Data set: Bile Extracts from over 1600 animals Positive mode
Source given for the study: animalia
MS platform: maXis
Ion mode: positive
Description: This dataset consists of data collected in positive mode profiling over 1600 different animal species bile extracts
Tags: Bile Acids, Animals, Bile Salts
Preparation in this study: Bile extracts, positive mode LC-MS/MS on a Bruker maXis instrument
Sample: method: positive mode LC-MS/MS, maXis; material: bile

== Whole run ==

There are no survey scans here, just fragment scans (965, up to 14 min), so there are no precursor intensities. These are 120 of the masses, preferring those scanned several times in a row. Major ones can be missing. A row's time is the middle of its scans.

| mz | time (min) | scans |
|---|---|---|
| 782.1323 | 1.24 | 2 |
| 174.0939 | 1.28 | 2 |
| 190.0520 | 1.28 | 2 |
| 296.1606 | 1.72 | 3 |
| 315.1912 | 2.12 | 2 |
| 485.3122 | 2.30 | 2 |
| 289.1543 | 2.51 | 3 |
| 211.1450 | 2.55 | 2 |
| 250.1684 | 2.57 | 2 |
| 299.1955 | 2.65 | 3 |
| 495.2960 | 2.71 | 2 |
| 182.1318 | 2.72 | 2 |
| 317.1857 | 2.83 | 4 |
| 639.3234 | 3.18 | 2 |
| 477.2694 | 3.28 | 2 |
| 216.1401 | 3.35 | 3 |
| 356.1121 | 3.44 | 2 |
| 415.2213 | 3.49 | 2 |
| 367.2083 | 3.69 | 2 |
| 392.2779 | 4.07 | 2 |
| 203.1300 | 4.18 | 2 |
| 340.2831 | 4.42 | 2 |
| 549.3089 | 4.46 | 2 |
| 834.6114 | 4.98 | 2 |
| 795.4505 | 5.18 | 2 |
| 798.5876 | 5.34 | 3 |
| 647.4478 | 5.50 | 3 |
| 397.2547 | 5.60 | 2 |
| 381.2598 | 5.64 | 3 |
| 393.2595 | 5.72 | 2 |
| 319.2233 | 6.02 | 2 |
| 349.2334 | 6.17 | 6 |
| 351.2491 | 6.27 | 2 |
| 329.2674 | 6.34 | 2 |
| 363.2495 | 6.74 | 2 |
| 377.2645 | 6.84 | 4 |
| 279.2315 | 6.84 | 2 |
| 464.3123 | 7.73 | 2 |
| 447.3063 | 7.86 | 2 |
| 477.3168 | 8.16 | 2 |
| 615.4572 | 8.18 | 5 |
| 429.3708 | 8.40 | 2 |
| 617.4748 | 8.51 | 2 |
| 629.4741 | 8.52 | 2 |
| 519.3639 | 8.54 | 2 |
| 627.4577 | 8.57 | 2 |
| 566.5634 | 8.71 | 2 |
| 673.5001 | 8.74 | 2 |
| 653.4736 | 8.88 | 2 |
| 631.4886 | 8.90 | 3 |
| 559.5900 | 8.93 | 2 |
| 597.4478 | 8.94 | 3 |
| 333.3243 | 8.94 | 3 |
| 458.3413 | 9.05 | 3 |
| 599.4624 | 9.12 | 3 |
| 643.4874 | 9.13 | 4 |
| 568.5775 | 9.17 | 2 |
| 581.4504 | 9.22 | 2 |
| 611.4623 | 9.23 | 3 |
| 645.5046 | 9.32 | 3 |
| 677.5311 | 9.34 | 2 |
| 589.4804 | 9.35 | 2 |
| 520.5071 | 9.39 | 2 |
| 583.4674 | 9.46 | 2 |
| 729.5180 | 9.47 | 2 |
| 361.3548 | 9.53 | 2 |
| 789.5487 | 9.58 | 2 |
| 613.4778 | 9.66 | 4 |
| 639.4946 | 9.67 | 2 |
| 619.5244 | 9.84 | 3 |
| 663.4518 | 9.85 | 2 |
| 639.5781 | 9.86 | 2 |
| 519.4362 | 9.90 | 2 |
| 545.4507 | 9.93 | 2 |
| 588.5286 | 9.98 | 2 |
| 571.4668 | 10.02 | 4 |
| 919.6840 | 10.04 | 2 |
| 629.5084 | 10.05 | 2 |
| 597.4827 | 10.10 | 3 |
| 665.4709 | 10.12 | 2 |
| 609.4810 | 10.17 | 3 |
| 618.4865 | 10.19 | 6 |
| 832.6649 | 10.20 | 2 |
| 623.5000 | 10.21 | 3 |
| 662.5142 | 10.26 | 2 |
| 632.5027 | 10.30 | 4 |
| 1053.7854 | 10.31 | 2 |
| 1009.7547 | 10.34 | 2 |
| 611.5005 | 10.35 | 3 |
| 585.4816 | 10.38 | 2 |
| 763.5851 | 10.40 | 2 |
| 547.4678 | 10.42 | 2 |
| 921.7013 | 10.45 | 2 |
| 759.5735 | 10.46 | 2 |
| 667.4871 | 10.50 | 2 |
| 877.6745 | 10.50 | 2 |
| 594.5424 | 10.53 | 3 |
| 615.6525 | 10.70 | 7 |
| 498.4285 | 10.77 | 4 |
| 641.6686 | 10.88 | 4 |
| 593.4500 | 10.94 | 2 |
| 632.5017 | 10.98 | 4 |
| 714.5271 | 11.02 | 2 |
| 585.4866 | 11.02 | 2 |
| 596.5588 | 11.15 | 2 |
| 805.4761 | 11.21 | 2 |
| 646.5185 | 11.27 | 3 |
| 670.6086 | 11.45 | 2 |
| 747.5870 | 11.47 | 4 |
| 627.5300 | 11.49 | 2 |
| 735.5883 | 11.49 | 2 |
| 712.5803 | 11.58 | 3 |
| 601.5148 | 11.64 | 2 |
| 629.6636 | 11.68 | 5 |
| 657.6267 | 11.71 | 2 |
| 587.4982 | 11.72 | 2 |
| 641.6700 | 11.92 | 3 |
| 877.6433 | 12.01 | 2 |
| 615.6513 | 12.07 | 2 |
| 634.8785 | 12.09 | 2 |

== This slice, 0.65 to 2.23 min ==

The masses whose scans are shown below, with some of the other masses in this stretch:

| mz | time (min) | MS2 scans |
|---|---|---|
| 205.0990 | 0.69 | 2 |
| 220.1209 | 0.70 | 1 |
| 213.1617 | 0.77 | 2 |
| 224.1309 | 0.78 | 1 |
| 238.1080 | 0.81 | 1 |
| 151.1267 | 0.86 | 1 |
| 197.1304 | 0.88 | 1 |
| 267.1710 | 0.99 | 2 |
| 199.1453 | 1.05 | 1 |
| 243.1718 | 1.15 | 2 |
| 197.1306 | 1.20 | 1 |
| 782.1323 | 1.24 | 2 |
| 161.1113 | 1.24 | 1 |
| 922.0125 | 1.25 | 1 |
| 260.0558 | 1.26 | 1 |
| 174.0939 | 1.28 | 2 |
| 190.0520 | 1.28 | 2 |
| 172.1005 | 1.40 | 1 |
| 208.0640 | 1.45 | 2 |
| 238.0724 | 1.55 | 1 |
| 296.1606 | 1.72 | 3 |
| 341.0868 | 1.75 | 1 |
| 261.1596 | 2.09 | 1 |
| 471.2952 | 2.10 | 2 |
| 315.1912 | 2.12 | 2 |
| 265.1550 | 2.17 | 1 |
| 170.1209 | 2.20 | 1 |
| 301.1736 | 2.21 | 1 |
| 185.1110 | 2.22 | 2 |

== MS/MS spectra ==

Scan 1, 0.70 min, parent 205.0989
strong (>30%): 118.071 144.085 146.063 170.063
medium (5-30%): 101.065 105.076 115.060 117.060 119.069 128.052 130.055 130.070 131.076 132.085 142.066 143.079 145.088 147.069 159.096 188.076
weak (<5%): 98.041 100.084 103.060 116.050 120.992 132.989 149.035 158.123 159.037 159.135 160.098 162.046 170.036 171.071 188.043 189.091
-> Ion formula probably C11H13N2O2+. A better scan would help confirm this. Much of the strong signal is not assigned to this ion.

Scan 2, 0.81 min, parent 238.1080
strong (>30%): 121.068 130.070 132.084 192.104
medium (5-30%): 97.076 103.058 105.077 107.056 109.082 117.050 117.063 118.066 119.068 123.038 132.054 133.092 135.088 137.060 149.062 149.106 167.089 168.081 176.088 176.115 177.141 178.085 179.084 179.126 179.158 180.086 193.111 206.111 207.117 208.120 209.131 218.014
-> Ion C12H16NO4+, likely [M+H]+ of C12H15NO4; structure open. Much of the strong signal is not assigned to this ion.

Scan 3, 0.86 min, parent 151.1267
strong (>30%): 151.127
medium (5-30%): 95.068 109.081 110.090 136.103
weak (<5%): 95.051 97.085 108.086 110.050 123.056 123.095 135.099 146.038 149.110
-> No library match. Formula: undetermined. Mass differences fit C2H4 to 123.095, C3H6 to 109.081.

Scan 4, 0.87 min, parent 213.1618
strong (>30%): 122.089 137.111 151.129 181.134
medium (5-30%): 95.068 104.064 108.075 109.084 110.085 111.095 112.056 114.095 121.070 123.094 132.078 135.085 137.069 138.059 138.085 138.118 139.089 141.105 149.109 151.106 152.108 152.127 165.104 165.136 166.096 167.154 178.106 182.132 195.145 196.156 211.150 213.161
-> Ion formula probably C16H21+. May be an in-source fragment. Much of the strong signal is not assigned to this ion.

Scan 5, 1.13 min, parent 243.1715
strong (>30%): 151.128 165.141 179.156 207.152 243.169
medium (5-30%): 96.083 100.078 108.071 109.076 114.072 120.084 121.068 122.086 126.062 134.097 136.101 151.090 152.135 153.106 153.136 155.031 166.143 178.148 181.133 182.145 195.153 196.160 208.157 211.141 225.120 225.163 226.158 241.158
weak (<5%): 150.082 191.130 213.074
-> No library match. Formula: undetermined. Mass differences fit 2 H2O to 207.152, CH2O2 + H2O to 179.156. Fragments with one fitting formula: 109.076 C6H9N2+.

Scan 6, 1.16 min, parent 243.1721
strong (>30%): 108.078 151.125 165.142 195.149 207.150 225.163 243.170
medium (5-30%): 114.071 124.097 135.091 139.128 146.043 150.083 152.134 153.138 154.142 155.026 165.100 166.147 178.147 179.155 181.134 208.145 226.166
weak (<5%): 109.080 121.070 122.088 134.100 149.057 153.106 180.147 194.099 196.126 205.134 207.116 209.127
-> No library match. Formula: undetermined. Mass differences fit H2O to 225.163, 2 H2O to 207.150, CH2O2 + H2O to 179.155.

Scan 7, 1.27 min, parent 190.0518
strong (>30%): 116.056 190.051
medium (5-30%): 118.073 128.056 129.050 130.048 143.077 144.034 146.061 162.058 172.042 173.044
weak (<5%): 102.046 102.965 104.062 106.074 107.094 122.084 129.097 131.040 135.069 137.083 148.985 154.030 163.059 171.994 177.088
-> Composition C7H12NO3S+; not identified further. A better scan would help confirm this.

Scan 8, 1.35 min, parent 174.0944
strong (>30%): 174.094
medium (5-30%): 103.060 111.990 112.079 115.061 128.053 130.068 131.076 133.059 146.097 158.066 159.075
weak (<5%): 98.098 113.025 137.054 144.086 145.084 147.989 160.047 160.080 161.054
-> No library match. Formula: undetermined. Mass differences fit C2H6O to 128.053.

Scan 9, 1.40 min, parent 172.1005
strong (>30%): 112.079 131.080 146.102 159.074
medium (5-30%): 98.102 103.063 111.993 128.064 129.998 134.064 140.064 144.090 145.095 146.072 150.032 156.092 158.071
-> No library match. Formula: undetermined. Mass differences fit C2H4O2 to 112.079.

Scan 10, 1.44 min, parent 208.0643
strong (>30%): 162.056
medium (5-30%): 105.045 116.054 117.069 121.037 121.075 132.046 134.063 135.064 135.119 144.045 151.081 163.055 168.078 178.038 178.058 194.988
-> Ion formula probably C7H14NO4S+. A better scan would help confirm this.

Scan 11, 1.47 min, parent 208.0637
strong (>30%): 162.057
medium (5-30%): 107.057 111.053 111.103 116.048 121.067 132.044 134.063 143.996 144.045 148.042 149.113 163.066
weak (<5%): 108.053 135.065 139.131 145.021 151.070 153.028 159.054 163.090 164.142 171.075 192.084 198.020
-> Ion C7H14NO4S+, likely [M+H]+ of C7H13NO4S; structure open. Class: Carboxylic acids and derivatives.
Annotated peaks:
- 121.067 C5H13OS+ (C2HNO3 lost)
- 134.063 C5H12NOS+ (C2H2O3 lost)
- 135.065 C5H11O4+ (C2H3NS lost)
- 148.042 C5H10NO2S+ (C2H4O2 lost)
- 162.057 C6H12NO2S+ (CH2O2 lost)

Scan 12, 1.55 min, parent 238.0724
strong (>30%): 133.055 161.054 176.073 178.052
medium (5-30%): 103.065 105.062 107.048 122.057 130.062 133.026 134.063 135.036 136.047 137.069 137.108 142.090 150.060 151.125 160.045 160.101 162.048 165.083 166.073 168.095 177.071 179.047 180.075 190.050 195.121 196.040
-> Composition C11H12NO5+; not identified further. A better scan would help confirm this. Much of the strong signal is not assigned to this ion.

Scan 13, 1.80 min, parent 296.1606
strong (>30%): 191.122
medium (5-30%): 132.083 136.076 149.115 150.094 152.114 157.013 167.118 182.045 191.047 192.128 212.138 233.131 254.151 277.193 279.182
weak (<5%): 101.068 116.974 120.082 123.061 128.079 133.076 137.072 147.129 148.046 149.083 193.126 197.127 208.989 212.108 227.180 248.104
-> Ion formula probably C14H22N3O4+. Much of the strong signal is not assigned to this ion.

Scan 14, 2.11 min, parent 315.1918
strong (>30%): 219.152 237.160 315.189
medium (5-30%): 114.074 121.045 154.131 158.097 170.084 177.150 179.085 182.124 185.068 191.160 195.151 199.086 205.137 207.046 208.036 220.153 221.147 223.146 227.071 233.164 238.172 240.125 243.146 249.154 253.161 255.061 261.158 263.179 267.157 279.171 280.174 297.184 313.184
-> Ion formula probably C15H27N2O5+. A better scan would help confirm this.

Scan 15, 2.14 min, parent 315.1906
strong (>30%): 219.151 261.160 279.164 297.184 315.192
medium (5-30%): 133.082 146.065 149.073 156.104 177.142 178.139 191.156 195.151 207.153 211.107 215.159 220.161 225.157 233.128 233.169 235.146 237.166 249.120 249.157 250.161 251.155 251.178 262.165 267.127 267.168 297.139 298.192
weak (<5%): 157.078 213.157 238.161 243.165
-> Composition C15H27N2O5+; not identified further. A better scan would help confirm this.

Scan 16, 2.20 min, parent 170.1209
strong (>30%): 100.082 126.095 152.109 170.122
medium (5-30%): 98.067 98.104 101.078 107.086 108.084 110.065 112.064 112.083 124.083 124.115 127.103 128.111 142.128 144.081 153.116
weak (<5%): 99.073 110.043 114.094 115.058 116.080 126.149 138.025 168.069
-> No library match. Formula: undetermined. Mass differences fit H2O to 152.109, CH2O2 to 124.115.

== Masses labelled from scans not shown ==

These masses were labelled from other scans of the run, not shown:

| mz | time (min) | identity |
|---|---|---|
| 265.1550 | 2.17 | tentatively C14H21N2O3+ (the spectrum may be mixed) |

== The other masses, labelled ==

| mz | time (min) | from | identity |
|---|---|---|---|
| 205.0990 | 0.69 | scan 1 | tentatively C11H13N2O2+ (the spectrum may be mixed) |
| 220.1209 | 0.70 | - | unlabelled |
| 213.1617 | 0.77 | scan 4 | tentatively C16H21+ (the spectrum may be mixed) |
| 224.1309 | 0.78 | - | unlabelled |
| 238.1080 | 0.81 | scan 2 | probably C12H15NO4 [M+H]+ (the spectrum may be mixed) |
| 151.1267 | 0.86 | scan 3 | unlabelled |
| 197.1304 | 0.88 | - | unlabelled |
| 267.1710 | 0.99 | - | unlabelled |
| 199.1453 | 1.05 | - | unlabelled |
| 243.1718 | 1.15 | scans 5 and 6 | unlabelled |
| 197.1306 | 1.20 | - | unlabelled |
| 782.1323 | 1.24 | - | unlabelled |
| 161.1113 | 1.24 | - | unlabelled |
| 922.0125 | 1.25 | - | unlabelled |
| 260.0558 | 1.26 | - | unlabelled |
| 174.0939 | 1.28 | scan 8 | unlabelled |
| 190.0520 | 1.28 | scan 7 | probably C7H12NO3S+ |
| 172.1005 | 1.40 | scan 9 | unlabelled |
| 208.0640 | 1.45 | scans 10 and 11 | probably C7H13NO4S [M+H]+ |
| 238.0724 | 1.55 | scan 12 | probably C11H12NO5+ (the spectrum may be mixed) |
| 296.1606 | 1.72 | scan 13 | tentatively C14H22N3O4+ (the spectrum may be mixed) |
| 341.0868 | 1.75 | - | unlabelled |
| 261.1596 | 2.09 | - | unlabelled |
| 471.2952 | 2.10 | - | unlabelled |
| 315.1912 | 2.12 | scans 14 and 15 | tentatively C15H27N2O5+ |
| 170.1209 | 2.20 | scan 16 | unlabelled |
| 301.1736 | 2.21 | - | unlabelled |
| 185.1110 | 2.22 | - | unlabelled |